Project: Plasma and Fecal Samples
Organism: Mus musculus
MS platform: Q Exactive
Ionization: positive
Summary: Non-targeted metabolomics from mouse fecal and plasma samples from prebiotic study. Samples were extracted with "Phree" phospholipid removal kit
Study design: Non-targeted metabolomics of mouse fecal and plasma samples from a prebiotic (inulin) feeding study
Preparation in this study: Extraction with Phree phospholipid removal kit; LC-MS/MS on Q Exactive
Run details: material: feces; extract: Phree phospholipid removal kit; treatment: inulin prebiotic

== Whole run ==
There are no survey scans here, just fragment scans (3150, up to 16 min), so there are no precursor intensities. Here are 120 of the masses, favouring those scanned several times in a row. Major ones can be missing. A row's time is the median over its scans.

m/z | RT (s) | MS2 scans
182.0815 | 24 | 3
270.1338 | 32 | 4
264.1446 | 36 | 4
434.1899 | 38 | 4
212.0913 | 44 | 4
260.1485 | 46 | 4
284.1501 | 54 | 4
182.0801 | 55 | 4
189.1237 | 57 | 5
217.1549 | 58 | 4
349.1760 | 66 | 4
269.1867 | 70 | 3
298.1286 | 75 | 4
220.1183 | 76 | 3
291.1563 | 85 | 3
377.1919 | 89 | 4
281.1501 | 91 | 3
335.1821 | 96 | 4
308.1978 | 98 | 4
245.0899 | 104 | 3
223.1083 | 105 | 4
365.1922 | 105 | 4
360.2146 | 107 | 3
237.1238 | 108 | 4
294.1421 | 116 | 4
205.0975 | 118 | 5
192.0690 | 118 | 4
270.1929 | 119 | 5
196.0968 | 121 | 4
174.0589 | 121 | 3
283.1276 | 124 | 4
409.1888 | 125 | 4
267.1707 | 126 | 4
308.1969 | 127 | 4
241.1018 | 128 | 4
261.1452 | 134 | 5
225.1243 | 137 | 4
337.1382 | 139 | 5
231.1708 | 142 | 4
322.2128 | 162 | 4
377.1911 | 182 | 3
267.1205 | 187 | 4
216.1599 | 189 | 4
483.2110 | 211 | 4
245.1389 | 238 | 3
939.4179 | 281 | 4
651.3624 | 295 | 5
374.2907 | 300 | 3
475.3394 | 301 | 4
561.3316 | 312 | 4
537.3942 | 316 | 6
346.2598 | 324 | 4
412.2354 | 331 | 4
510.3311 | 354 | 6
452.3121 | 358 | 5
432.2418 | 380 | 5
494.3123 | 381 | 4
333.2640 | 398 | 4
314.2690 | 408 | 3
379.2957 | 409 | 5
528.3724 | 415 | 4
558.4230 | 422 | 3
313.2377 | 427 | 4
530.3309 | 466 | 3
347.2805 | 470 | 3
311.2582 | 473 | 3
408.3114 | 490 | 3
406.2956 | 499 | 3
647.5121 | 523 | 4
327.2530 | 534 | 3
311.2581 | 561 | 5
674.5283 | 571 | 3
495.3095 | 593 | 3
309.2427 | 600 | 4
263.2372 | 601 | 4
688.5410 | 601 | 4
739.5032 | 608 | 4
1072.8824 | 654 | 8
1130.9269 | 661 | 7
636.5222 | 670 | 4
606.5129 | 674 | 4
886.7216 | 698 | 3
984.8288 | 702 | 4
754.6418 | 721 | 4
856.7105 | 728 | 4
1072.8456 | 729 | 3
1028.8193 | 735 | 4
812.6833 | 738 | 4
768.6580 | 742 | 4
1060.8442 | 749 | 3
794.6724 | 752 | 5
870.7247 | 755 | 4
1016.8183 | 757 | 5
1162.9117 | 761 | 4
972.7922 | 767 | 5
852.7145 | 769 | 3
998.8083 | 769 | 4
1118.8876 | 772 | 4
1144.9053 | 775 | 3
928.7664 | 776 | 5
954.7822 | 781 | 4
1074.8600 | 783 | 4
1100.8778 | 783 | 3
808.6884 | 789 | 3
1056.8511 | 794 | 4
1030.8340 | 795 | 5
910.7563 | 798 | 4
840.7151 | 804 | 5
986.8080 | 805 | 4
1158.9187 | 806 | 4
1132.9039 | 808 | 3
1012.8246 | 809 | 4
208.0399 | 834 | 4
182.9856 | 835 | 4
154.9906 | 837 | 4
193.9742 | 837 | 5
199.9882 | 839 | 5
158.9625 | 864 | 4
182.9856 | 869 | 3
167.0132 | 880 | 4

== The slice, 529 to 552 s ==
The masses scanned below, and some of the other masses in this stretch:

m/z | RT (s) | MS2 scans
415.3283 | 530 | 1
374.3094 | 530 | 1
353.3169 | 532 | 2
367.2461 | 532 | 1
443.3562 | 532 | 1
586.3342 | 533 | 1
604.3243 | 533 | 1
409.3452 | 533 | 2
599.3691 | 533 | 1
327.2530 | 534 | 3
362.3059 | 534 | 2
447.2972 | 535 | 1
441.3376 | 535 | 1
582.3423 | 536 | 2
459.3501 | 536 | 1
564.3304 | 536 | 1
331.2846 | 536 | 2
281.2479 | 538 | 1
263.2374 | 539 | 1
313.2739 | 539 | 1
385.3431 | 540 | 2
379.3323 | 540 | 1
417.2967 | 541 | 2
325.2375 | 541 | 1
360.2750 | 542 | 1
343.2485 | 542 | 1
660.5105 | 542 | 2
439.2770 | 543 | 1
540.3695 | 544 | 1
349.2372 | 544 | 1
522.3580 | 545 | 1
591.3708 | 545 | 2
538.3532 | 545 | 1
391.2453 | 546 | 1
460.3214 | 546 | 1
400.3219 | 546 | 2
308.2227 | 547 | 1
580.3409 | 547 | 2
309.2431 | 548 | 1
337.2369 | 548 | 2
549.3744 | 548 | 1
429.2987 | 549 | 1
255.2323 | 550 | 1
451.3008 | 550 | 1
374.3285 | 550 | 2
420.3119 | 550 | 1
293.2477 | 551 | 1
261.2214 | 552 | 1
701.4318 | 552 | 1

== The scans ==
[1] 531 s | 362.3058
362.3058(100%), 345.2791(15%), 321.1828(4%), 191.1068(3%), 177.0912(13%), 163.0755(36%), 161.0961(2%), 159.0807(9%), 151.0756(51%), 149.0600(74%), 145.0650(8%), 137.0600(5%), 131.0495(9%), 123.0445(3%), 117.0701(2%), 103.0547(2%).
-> Composition C23H40NO2+; not identified further. Likely class: Carboxylic acids and derivatives.
Peaks:
  362.3058 precursor
  345.2791 C23H37O2+ (loss of NH3)
  191.1068 C12H15O2+ (loss of C11H25N)
  177.0912 C11H13O2+ (loss of C12H27N)
  163.0755 C10H11O2+ (loss of C13H29N)
  159.0807 C11H11O+
  151.0756 C9H11O2+
  149.0600 C9H9O2+
  145.0650 C10H9O+
  137.0600 C8H9O2+
  131.0495 C9H7O+
  123.0445 C7H7O2+

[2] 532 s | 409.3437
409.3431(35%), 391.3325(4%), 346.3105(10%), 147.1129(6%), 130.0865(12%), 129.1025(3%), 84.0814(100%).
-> Ion C24H45N2O3+, likely [M+H]+ of C24H44N2O3; structure open. Likely class: Carboxylic acids and derivatives.
Peaks:
  409.3431 precursor
  346.3105 C23H40NO+ (loss of CH5NO2)
  147.1129 C6H15N2O2+
  130.0865 C6H12NO2+
  84.0814 C5H10N+

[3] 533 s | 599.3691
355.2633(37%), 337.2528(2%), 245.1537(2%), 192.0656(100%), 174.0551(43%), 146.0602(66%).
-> Ion C34H51N2O7+, likely [M+NH4]+ of C34H47NO7; structure open.
Peaks:
  355.2633 C24H35O2+
  192.0656 C10H10NO3+
  174.0551 C10H8NO2+
  146.0602 C9H8NO+
Ranked candidates for C34H47NO7 [M+NH4]+:
  CC(CCC(=O)O)C1CCC2C3C(O)CC4CC(OC(=O)CC5C(=O)Nc6ccccc65)CCC4(C)C3CC(O)C12C (in silico): 0.15
  none of these: 0.85

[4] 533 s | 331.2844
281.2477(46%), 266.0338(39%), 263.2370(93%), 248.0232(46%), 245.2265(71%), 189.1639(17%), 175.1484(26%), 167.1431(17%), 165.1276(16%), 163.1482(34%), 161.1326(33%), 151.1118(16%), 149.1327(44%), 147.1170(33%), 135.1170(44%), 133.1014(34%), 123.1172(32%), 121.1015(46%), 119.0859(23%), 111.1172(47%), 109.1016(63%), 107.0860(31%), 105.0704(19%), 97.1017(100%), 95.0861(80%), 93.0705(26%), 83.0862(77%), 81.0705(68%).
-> Ion C19H39O4+, likely [M+H]+ of C19H38O4; structure open. Likely class: Fatty Acyls.
Peaks:
  281.2477 C18H33O2+
  263.2370 C18H31O+
  245.2265 C18H29+
  175.1484 C13H19+
  167.1431 C11H19O+
  165.1276 C11H17O+
  163.1482 C12H19+
  161.1326 C12H17+
  151.1118 C10H15O+
  149.1327 C11H17+
  147.1170 C11H15+
  135.1170 C10H15+
  133.1014 C10H13+
  123.1172 C9H15+
  121.1015 C9H13+
  119.0859 C9H11+
  111.1172 C8H15+
  109.1016 C8H13+
  107.0860 C8H11+
  105.0704 C8H9+
  97.1017 C7H13+
  95.0861 C7H11+
  93.0705 C7H9+
  83.0862 C6H11+
  81.0705 C6H9+
Ranked candidates for C19H38O4 [M+H]+:
  methyl 10,18-dihydroxyoctadecanoate, COC(=O)CCCCCCCCC(O)CCCCCCCCO: 0.17
  methyl 9,18-dihydroxyoctadecanoate, COC(=O)CCCCCCCC(O)CCCCCCCCCO: 0.16
  methyl 9,10-dihydroxyoctadecanoate, CCCCCCCCC(O)C(O)CCCCCCCC(=O)OC: 0.06
  none of these: 0.61

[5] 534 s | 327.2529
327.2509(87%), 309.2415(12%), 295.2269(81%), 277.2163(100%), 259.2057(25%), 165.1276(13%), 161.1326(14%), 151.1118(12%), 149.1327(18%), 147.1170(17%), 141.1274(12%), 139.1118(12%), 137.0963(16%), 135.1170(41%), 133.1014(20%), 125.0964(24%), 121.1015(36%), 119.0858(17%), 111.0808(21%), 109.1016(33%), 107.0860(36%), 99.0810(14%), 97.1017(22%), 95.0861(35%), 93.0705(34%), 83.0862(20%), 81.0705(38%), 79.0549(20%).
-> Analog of methyl (2E,6E,10R)-10,11-dihydroxy-3,7,11-trimethyldodeca-2,6-dienoate (COC(=O)C=C(C)CCC=C(C)CCC(O)C(C)(C)O); mass difference +42.0470, +C3H6. Ion C19H35O4+, neutral C19H34O4. Treat the relationship as a lead only.
Peaks:
  327.2509 precursor
  295.2269 C18H31O3+ (loss of CH4O)
  277.2163 C18H29O2+
  259.2057 C18H27O+
  165.1276 C11H17O+ (loss of C8H18O3)
  161.1326 C12H17+
  151.1118 C10H15O+ (loss of C9H20O3)
  149.1327 C11H17+ (loss of C8H18O4)
  147.1170 C11H15+
  137.0963 C9H13O+ (loss of C10H22O3)
  135.1170 C10H15+ (loss of C9H20O4)
  133.1014 C10H13+
  125.0964 C8H13O+
  121.1015 C9H13+
  119.0858 C9H11+
  111.0808 C7H11O+
  109.1016 C8H13+
  107.0860 C8H11+
  97.1017 C7H13+
  95.0861 C7H11+
  93.0705 C7H9+
  83.0862 C6H11+
  81.0705 C6H9+
  79.0549 C6H7+

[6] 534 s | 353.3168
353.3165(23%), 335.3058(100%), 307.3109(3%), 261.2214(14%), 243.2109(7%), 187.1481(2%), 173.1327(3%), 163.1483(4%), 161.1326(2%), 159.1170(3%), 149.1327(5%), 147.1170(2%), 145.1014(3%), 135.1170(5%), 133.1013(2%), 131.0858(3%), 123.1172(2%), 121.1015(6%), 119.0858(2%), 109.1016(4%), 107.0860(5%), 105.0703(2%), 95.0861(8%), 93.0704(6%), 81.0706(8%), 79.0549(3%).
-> Ion C21H41N2O2+, likely [M+H]+ of C21H40N2O2; structure open.
Peaks:
  353.3165 precursor
  335.3058 C21H39N2O+ (loss of H2O)
  261.2214 C18H29O+
  243.2109 C18H27+
  163.1483 C12H19+ (loss of C9H22N2O2)
  149.1327 C11H17+
  135.1170 C10H15+
  121.1015 C9H13+
  109.1016 C8H13+
  107.0860 C8H11+
  95.0861 C7H11+
  93.0704 C7H9+
  81.0706 C6H9+

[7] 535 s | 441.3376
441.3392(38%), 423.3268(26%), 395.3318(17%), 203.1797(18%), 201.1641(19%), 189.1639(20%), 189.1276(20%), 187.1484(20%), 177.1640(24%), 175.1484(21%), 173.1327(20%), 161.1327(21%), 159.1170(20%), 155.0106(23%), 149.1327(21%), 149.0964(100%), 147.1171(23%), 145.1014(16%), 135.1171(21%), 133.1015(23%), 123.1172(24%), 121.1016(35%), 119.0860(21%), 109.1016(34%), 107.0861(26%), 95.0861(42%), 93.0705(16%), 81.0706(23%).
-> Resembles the [M+H-2H2O]+ spectrum of Obeticholic acid (CCC1C(O)C2C3CCC(C(C)CCC(=O)O)C3(C)CCC2C2(C)CCC(O)CC12, m/z 385.3101); the precursor differs by +C3H4O. That gives C29H45O3+. The formula is firmer than the structure.
Peaks:
  441.3392 precursor
  203.1797 C15H23+
  201.1641 C15H21+
  189.1639 C14H21+
  189.1276 C13H17O+
  187.1484 C14H19+
  177.1640 C13H21+
  175.1484 C13H19+
  173.1327 C13H17+
  161.1327 C12H17+
  159.1170 C12H15+
  149.1327 C11H17+
  149.0964 C10H13O+
  147.1171 C11H15+
  145.1014 C11H13+
  135.1171 C10H15+
  133.1015 C10H13+
  123.1172 C9H15+
  121.1016 C9H13+
  119.0860 C9H11+
  109.1016 C8H13+
  107.0861 C8H11+
  95.0861 C7H11+
  93.0705 C7H9+
  81.0706 C6H9+

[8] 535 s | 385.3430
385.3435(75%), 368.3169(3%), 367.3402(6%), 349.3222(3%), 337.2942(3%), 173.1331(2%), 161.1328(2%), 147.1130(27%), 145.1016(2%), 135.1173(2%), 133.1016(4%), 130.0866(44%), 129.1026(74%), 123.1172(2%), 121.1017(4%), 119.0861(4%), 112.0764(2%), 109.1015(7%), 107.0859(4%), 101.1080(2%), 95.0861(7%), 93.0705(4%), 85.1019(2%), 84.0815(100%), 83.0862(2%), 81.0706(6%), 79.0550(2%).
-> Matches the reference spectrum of Lys-C16:0. Formula C22H44N2O3, ion [M+H]+, structure CCCCCCCCCCCCCCCC(=O)NC(CCCCN)C(=O)O. The spectrum does not separate it from CCCCCCCCCCCCCCCC(=O)NCCCCC(N)C(=O)O.
Peaks:
  385.3435 precursor
  368.3169 C22H42NO3+ (loss of NH3)
  349.3222 C22H41N2O+ (loss of 2 H2O)
  147.1130 C6H15N2O2+
  130.0866 C6H12NO2+
  129.1026 C6H13N2O+
  123.1172 C9H15+
  112.0764 C6H10NO+
  109.1015 C8H13+
  101.1080 C5H13N2+
  95.0861 C7H11+
  85.1019 C6H13+
  84.0815 C5H10N+
  83.0862 C6H11+
  81.0706 C6H9+

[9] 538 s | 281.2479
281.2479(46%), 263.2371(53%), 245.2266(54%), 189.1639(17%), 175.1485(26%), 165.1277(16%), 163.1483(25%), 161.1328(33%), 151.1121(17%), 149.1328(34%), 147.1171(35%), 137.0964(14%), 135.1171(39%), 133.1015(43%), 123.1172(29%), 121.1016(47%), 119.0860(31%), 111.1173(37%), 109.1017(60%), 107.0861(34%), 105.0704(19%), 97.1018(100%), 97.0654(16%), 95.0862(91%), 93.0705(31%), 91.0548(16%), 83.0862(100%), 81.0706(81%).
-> Composition C18H33O2+; not identified further. Likely class: Fatty Acyls.
Peaks:
  281.2479 precursor
  263.2371 C18H31O+ (loss of H2O)
  245.2266 C18H29+ (loss of 2 H2O)
  165.1277 C11H17O+ (loss of C7H16O)
  163.1483 C12H19+ (loss of C6H14O2)
  151.1121 C10H15O+ (loss of C8H18O)
  149.1328 C11H17+ (loss of C7H16O2)
  147.1171 C11H15+
  137.0964 C9H13O+ (loss of C9H20O)
  135.1171 C10H15+ (loss of C8H18O2)
  133.1015 C10H13+
  123.1172 C9H15+ (loss of C9H18O2)
  121.1016 C9H13+ (loss of C9H20O2)
  119.0860 C9H11+
  111.1173 C8H15+ (loss of C10H18O2)
  109.1017 C8H13+ (loss of C10H20O2)
  107.0861 C8H11+ (loss of C10H22O2)
  105.0704 C8H9+
  97.1018 C7H13+ (loss of C11H20O2)
  97.0654 C6H9O+ (loss of C12H24O)
  95.0862 C7H11+ (loss of C11H22O2)
  93.0705 C7H9+ (loss of C11H24O2)
  91.0548 C7H7+
  83.0862 C6H11+ (loss of C12H22O2)
  81.0706 C6H9+

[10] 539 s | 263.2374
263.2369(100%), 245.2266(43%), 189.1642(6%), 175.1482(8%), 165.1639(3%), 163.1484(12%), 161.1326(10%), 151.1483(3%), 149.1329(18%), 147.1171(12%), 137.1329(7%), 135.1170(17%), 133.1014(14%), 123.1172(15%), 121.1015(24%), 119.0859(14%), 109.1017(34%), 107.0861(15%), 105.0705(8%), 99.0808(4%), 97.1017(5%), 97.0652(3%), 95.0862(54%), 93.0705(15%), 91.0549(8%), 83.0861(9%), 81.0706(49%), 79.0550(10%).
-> Composition C18H31O+; not identified further. Likely class: Fatty Acyls.
Peaks:
  263.2369 precursor
  245.2266 C18H29+ (loss of H2O)
  189.1642 C14H21+ (loss of C4H10O)
  175.1482 C13H19+ (loss of C5H12O)
  165.1639 C12H21+ (loss of C6H10O)
  163.1484 C12H19+ (loss of C6H12O)
  161.1326 C12H17+ (loss of C6H14O)
  151.1483 C11H19+ (loss of C7H12O)
  149.1329 C11H17+ (loss of C7H14O)
  147.1171 C11H15+ (loss of C7H16O)
  137.1329 C10H17+ (loss of C8H14O)
  135.1170 C10H15+ (loss of C8H16O)
  133.1014 C10H13+ (loss of C8H18O)
  123.1172 C9H15+ (loss of C9H16O)
  121.1015 C9H13+ (loss of C9H18O)
  119.0859 C9H11+ (loss of C9H20O)
  109.1017 C8H13+ (loss of C10H18O)
  107.0861 C8H11+ (loss of C10H20O)
  105.0705 C8H9+ (loss of C10H22O)
  99.0808 C6H11O+ (loss of C12H20)
  97.1017 C7H13+ (loss of C11H18O)
  97.0652 C6H9O+ (loss of C12H22)
  95.0862 C7H11+ (loss of C11H20O)
  93.0705 C7H9+ (loss of C11H22O)
  91.0549 C7H7+ (loss of C11H24O)
  83.0861 C6H11+ (loss of C12H20O)
  81.0706 C6H9+ (loss of C12H22O)
  79.0550 C6H7+ (loss of C12H24O)

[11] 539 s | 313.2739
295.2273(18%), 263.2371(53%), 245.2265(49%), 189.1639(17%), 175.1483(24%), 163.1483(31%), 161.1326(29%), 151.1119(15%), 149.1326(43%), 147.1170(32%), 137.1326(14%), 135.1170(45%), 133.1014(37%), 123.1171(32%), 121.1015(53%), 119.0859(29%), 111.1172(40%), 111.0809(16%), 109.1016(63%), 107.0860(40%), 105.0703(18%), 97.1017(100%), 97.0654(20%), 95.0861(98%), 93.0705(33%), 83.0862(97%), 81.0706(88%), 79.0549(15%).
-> Appears at about the same time as scan 4, and together they fit one molecule, C19H38O4, as [M+H]+ there and [M+H-H2O]+ here. That would make the ion C19H37O3+.
Peaks:
  263.2371 C18H31O+
  245.2265 C18H29+
  163.1483 C12H19+
  161.1326 C12H17+
  151.1119 C10H15O+
  149.1326 C11H17+
  147.1170 C11H15+
  137.1326 C10H17+ (loss of C9H20O3)
  135.1170 C10H15+
  133.1014 C10H13+
  123.1171 C9H15+ (loss of C10H22O3)
  121.1015 C9H13+
  119.0859 C9H11+
  111.1172 C8H15+
  111.0809 C7H11O+
  109.1016 C8H13+
  107.0860 C8H11+
  105.0703 C8H9+
  97.1017 C7H13+
  97.0654 C6H9O+
  95.0861 C7H11+
  93.0705 C7H9+
  83.0862 C6H11+
  81.0706 C6H9+
  79.0549 C6H7+

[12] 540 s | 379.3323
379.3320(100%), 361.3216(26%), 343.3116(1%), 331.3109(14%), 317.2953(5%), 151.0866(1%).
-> Composition C23H43N2O2+; not identified further.
Peaks:
  379.3320 precursor
  361.3216 C23H41N2O+ (loss of H2O)
  331.3109 C22H39N2+ (loss of CH4O2)
  317.2953 C21H37N2+ (loss of C2H6O2)

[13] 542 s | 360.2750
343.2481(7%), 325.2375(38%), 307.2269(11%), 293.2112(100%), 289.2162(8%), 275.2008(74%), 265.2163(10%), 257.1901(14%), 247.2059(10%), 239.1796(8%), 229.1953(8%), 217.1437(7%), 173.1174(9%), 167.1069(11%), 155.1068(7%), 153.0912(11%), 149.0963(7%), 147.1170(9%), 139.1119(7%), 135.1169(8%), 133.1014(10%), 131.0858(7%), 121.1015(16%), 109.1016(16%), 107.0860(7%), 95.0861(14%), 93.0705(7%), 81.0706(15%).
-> Composition C19H38NO5+; not identified further.
Peaks:
  343.2481 C19H35O5+ (loss of NH3)
  325.2375 C19H33O4+ (loss of H2O + NH3)
  307.2269 C19H31O3+ (loss of 2 H2O + NH3)
  293.2112 C18H29O3+
  289.2162 C19H29O2+
  275.2008 C18H27O2+
  265.2163 C17H29O2+
  257.1901 C18H25O+
  247.2059 C17H27O+
  229.1953 C17H25+
  217.1437 C11H21O4+ (loss of C8H17NO)
  173.1174 C9H17O3+ (loss of C10H21NO2)
  167.1069 C10H15O2+
  155.1068 C9H15O2+
  153.0912 C9H13O2+
  149.0963 C10H13O+
  147.1170 C11H15+
  139.1119 C9H15O+
  135.1169 C10H15+
  133.1014 C10H13+
  131.0858 C10H11+
  121.1015 C9H13+
  109.1016 C8H13+
  107.0860 C8H11+
  95.0861 C7H11+
  93.0705 C7H9+
  81.0706 C6H9+

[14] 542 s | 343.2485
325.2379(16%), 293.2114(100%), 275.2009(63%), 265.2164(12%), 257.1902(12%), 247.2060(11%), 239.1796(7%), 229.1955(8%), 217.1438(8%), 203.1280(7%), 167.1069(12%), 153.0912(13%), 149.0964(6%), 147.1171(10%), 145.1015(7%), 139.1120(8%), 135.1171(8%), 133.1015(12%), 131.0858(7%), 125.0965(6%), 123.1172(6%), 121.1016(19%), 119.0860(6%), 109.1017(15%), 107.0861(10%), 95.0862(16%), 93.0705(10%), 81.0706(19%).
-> Ion C19H35O5+, likely [M+H]+ of C19H34O5; structure open.
Peaks:
  325.2379 C19H33O4+ (loss of H2O)
  293.2114 C18H29O3+
  275.2009 C18H27O2+
  265.2164 C17H29O2+ (loss of C2H6O3)
  257.1902 C18H25O+
  247.2060 C17H27O+
  239.1796 C18H23+
  229.1955 C17H25+
  217.1438 C11H21O4+ (loss of C8H14O)
  203.1280 C10H19O4+ (loss of C9H16O)
  167.1069 C10H15O2+ (loss of C9H20O3)
  153.0912 C9H13O2+ (loss of C10H22O3)
  149.0964 C10H13O+
  147.1171 C11H15+
  145.1015 C11H13+
  139.1120 C9H15O+
  135.1171 C10H15+
  133.1015 C10H13+
  131.0858 C10H11+
  125.0965 C8H13O+
  123.1172 C9H15+
  121.1016 C9H13+
  119.0860 C9H11+
  109.1017 C8H13+
  107.0861 C8H11+
  95.0862 C7H11+
  93.0705 C7H9+
  81.0706 C6H9+
Ranked candidates for C19H34O5 [M+H]+:
  13-Hydroxy-9-methoxy-10-oxo-11-octadecenoic acid, CCCCCC(O)C=CC(=O)C(CCCCCCCC(=O)O)OC: 0.09
  none of these: 0.91

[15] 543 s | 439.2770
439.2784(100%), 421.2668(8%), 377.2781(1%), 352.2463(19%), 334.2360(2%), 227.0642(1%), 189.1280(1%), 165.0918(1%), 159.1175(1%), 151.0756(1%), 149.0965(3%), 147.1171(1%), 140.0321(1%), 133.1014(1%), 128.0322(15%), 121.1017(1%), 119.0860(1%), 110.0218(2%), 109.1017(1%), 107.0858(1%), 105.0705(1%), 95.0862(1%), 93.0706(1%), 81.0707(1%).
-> Ion C21H40N2NaO6+, likely [M+Na]+ of C21H40N2O6; structure open. Likely class: Carboxylic acids and derivatives.
Peaks:
  439.2784 precursor
  421.2668 C21H38N2NaO5+ (loss of H2O)
  377.2781 C20H38N2NaO3+ (loss of CH2O3)
  352.2463 C18H35NNaO4+ (loss of C3H5NO2)
  334.2360 C18H33NNaO3+ (loss of C3H7NO3)
  227.0642 C7H12N2NaO5+
  189.1280 C13H17O+
  149.0965 C10H13O+
  128.0322 C3H7NNaO3+
  110.0218 C3H5NNaO2+
  109.1017 C8H13+
  95.0862 C7H11+
  81.0707 C6H9+
Ranked candidates for C21H40N2O6 [M+Na]+:
  CCCCCCCCCCCCCC(O)CC(=O)NCC(=O)NC(CO)C(=O)O (in silico): 0.09
  CC(C)CCCCCCCCCCC(O)CC(=O)NCC(=O)NC(CO)C(=O)O (in silico): 0.07
  none of these: 0.84

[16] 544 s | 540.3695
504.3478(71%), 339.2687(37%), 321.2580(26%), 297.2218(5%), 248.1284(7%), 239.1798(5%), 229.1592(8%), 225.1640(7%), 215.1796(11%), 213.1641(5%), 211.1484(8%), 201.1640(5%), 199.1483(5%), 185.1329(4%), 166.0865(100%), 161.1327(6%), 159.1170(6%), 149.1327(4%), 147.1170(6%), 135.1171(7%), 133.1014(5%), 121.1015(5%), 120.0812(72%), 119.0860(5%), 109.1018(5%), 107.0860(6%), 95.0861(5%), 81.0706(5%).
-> Phe-DCA, C33H49NO5, [M+H]+, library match (level 2). SMILES CC(CCC(=O)NC(Cc1ccccc1)C(=O)O)C1CCC2C3CCC4CC(O)CCC4(C)C3CC(O)C12C Ambiguous: Phenylalanine conjugated chenodeoxycholic acid (CC(CCC(=O)NC(Cc1ccccc1)C(=O)O)C1CCC2C3C(O)CC4CC(O)CCC4(C)C3CCC12C) fits too.
Peaks:
  504.3478 C33H46NO3+ (loss of 2 H2O)
  339.2687 C24H35O+
  321.2580 C24H33+
  297.2218 C21H29O+
  248.1284 C14H18NO3+
  239.1798 C18H23+
  229.1592 C16H21O+
  225.1640 C17H21+
  215.1796 C16H23+
  213.1641 C16H21+
  211.1484 C16H19+
  201.1640 C15H21+
  199.1483 C15H19+
  185.1329 C14H17+
  166.0865 C9H12NO2+
  161.1327 C12H17+
  159.1170 C12H15+
  149.1327 C11H17+
  147.1170 C11H15+
  135.1171 C10H15+
  133.1014 C10H13+
  121.1015 C9H13+
  120.0812 C8H10N+
  119.0860 C9H11+
  109.1018 C8H13+
  107.0860 C8H11+
  95.0861 C7H11+
  81.0706 C6H9+

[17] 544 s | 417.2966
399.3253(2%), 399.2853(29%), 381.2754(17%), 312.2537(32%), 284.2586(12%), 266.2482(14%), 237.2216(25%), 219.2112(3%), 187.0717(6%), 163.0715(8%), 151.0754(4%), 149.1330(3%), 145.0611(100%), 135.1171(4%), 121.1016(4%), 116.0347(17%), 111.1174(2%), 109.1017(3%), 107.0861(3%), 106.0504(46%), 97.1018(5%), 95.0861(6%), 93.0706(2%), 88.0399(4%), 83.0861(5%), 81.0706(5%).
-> Comes out with scan 15, and together they fit one molecule, C21H40N2O6, as [M+Na]+ there and [M+H]+ here. The ion is then C21H41N2O6+.
Peaks:
  399.2853 C21H39N2O5+ (loss of H2O)
  381.2754 C21H37N2O4+ (loss of 2 H2O)
  312.2537 C18H34NO3+ (loss of C3H7NO3)
  284.2586 C17H34NO2+ (loss of C4H7NO4)
  266.2482 C17H32NO+ (loss of C4H9NO5)
  237.2216 C16H29O+ (loss of C5H12N2O5)
  187.0717 C7H11N2O4+
  163.0715 C5H11N2O4+
  151.0754 C9H11O2+
  145.0611 C5H9N2O3+
  135.1171 C10H15+
  121.1016 C9H13+
  116.0347 C4H6NO3+
  106.0504 C3H8NO3+
  97.1018 C7H13+
  95.0861 C7H11+
  88.0399 C3H6NO2+
  83.0861 C6H11+
  81.0706 C6H9+
Ranked candidates for C21H40N2O6 [M+H]+:
  CCCCCCCCCCCCCC(O)CC(=O)NCC(=O)NC(CO)C(=O)O (in silico): 0.15
  CC(C)CCCCCCCCCCC(O)CC(=O)NCC(=O)NC(CO)C(=O)O (in silico): 0.06
  none of these: 0.79

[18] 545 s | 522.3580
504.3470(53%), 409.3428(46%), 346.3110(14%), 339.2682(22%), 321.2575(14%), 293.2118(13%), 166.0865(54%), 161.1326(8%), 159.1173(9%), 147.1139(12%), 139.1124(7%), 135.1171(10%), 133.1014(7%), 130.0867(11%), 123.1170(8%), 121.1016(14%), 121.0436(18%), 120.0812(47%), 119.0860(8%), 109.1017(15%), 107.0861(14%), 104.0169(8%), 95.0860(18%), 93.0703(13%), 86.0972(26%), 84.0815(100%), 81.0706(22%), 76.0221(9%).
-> Appears at about the same time as scan 16, and the two masses fit one molecule, C33H49NO5, as [M+H]+ there and [M+H-H2O]+ here. That would make the ion C33H48NO4+.
Peaks:
  504.3470 C33H46NO3+ (loss of H2O)
  346.3110 C23H40NO+ (loss of C10H8O3)
  339.2682 C24H35O+ (loss of C9H13NO3)
  321.2575 C24H33+
  293.2118 C18H29O3+
  166.0865 C9H12NO2+
  161.1326 C12H17+
  159.1173 C12H15+
  139.1124 C9H15O+
  135.1171 C10H15+
  133.1014 C10H13+
  130.0867 C6H12NO2+
  123.1170 C9H15+
  121.1016 C9H13+
  120.0812 C8H10N+
  119.0860 C9H11+
  109.1017 C8H13+
  107.0861 C8H11+
  95.0860 C7H11+
  93.0703 C7H9+
  86.0972 C5H12N+
  84.0815 C5H10N+
  81.0706 C6H9+

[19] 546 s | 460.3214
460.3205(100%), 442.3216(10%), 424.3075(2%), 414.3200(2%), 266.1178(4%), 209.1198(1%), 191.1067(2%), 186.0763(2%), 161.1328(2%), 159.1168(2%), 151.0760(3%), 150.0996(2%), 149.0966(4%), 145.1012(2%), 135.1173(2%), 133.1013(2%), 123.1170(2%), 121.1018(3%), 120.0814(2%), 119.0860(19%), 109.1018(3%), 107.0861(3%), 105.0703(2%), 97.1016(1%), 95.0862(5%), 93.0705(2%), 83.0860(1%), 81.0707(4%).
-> Fragments with one fitting formula: 161.1328 C12H17+, 159.1168 C12H15+, 149.0966 C10H13O+, 145.1012 C11H13+, 135.1173 C10H15+, 133.1013 C10H13+, 123.1170 C9H15+, 121.1018 C9H13+, 120.0814 C8H10N+, 119.0860 C9H11+, 109.1018 C8H13+, 107.0861 C8H11+, 105.0703 C8H9+, 97.1016 C7H13+, 95.0862 C7H11+, 93.0705 C7H9+, 83.0860 C6H11+, 81.0707 C6H9+.

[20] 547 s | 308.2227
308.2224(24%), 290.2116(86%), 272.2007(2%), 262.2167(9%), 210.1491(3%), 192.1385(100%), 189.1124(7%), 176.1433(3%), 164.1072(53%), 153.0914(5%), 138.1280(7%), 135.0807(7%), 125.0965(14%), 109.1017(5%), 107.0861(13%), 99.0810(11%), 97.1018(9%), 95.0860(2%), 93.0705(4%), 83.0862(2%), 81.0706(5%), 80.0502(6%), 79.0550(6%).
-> Ion C18H30NO3+, likely [M+H]+ of C18H29NO3; structure open.
Peaks:
  308.2224 precursor
  290.2116 C18H28NO2+ (loss of H2O)
  262.2167 C17H28NO+ (loss of CH2O2)
  192.1385 C12H18NO+ (loss of C6H12O2)
  164.1072 C10H14NO+ (loss of C8H16O2)
  153.0914 C9H13O2+ (loss of C9H17NO)
  138.1280 C9H16N+ (loss of C9H14O3)
  135.0807 C9H11O+ (loss of C9H19NO2)
  125.0965 C8H13O+ (loss of C10H17NO2)
  109.1017 C8H13+ (loss of C10H17NO3)
  107.0861 C8H11+
  99.0810 C6H11O+
  97.1018 C7H13+
  93.0705 C7H9+
  81.0706 C6H9+
  80.0502 C5H6N+
  79.0550 C6H7+
Ranked candidates for C18H29NO3 [M+H]+:
  CCCCCc1ccc(C(=O)CCCCCCCC(=O)O)[nH]1 (in silico): 0.19
  none of these: 0.81

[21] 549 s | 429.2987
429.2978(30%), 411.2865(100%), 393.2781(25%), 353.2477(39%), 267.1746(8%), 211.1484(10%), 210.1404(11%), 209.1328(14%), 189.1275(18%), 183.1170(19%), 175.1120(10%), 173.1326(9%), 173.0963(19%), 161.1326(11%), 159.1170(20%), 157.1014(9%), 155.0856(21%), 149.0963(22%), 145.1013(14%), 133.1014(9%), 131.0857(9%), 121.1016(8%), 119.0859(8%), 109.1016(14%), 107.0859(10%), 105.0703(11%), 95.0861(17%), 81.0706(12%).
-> Composition C27H41O4+; not identified further. Likely class: Steroids and steroid derivatives.
Peaks:
  429.2978 precursor
  393.2781 C27H37O2+ (loss of 2 H2O)
  353.2477 C24H33O2+ (loss of C3H8O2)
  267.1746 C19H23O+ (loss of C8H18O3)
  211.1484 C16H19+
  210.1404 C16H18+•
  209.1328 C16H17+
  189.1275 C13H17O+
  183.1170 C14H15+
  175.1120 C12H15O+
  173.1326 C13H17+
  173.0963 C12H13O+
  161.1326 C12H17+
  159.1170 C12H15+
  157.1014 C12H13+
  155.0856 C12H11+
  149.0963 C10H13O+
  145.1013 C11H13+
  133.1014 C10H13+
  131.0857 C10H11+
  121.1016 C9H13+
  119.0859 C9H11+
  109.1016 C8H13+
  107.0859 C8H11+
  105.0703 C8H9+
  95.0861 C7H11+
  81.0706 C6H9+

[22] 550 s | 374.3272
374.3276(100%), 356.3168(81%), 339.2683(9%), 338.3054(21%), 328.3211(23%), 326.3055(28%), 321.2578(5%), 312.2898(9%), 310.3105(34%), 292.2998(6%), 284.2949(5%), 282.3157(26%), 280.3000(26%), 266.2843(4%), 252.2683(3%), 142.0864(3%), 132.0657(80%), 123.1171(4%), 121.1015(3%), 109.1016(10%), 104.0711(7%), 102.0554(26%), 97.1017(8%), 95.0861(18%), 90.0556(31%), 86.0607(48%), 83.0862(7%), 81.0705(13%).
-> Best ion formula, uncertain: C21H44NO4+.
Peaks:
  374.3276 precursor
  356.3168 C21H42NO3+ (loss of H2O)
  338.3054 C21H40NO2+ (loss of 2 H2O)
  328.3211 C20H42NO2+ (loss of CH2O2)
  326.3055 C20H40NO2+ (loss of CH4O2)
  312.2898 C19H38NO2+ (loss of C2H6O2)
  310.3105 C20H40NO+ (loss of CH2O2 + H2O)
  292.2998 C20H38N+
  284.2949 C18H38NO+ (loss of C3H6O3)
  282.3157 C19H40N+ (loss of C2H4O4)
  280.3000 C19H38N+ (loss of C2H6O4)
  266.2843 C18H36N+ (loss of C3H8O4)
  142.0864 C7H12NO2+
  132.0657 C5H10NO3+
  123.1171 C9H15+
  121.1015 C9H13+
  109.1016 C8H13+
  104.0711 C4H10NO2+
  102.0554 C4H8NO2+
  97.1017 C7H13+
  95.0861 C7H11+
  90.0556 C3H8NO2+
  86.0607 C4H8NO+
  83.0862 C6H11+
  81.0705 C6H9+

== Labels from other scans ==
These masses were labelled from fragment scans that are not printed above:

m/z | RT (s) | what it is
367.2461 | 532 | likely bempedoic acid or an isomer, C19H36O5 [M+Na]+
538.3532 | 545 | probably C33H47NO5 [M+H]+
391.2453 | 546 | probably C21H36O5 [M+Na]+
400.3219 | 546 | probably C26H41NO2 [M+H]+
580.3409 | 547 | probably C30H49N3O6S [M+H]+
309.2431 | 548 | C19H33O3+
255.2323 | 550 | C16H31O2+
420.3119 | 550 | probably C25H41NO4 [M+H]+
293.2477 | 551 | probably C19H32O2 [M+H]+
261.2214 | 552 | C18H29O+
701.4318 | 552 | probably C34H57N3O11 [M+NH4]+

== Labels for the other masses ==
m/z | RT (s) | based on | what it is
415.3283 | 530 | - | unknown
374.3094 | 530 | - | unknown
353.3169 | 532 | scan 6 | probably C21H40N2O2 [M+H]+
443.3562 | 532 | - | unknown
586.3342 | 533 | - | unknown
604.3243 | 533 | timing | probably [M+Na]+ of the molecule that gives 599.3691 (C34H47NO7)
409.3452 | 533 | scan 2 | probably C24H44N2O3 [M+H]+
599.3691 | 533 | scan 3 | probably C34H47NO7 [M+NH4]+
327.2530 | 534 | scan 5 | C19H35O4+
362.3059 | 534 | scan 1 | C23H40NO2+
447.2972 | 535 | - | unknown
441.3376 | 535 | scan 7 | C29H45O3+
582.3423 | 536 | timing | probably [M+H]+ of the molecule that gives 599.3691 (C34H47NO7)
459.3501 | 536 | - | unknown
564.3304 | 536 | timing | probably [M+H-H2O]+ of the molecule that gives 599.3691 (C34H47NO7)
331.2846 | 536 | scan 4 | probably C19H38O4 [M+H]+
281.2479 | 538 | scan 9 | C18H33O2+
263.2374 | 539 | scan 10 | C18H31O+
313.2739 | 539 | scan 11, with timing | probably [M+H-H2O]+ of the molecule that gives 331.2846 (C19H38O4)
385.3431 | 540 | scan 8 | putatively Lys-C16:0 or an isomer, C22H44N2O3 [M+H]+
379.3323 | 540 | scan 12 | C23H43N2O2+
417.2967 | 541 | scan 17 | probably C21H40N2O6 [M+H]+
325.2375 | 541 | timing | probably [M+H-H2O]+ of the molecule that gives 343.2485 (C19H34O5)
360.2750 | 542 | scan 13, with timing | probably [M+NH4]+ of the molecule that gives 343.2485 (C19H34O5)
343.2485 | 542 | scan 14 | probably C19H34O5 [M+H]+
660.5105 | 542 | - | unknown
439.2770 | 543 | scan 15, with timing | probably [M+Na]+ of the molecule that gives 417.2967 (C21H40N2O6)
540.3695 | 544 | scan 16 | putatively Phe-DCA or an isomer, C33H49NO5 [M+H]+
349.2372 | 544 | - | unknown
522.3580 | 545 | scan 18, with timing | probably [M+H-H2O]+ of the molecule that gives 540.3695 (putatively Phe-DCA or an isomer)
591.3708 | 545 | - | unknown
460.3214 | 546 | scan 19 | unknown
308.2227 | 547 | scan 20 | probably C18H29NO3 [M+H]+
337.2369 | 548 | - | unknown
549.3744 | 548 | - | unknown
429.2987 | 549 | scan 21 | C27H41O4+
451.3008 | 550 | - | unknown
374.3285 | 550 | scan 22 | tentatively C21H44NO4+

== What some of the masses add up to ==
- At 533 s, 4 masses probably come from one molecule, C34H47NO7: 599.3691 [M+NH4]+, 582.3423 [M+H]+, 604.3243 [M+Na]+ and 564.3304 [M+H-H2O]+.
- At 536 s, 2 masses probably come from one molecule, C19H38O4: 331.2846 [M+H]+ and 313.2739 [M+H-H2O]+.
- At 541 s, 2 masses probably come from one molecule, C21H40N2O6: 417.2967 [M+H]+ and 439.2770 [M+Na]+.
- At 542 s, 3 masses probably come from one molecule, C19H34O5: 343.2485 [M+H]+, 360.2750 [M+NH4]+ and 325.2375 [M+H-H2O]+.
- At 544 s, 2 masses probably come from one molecule, putatively Phe-DCA or an isomer (C33H49NO5): 540.3695 [M+H]+ and 522.3580 [M+H-H2O]+.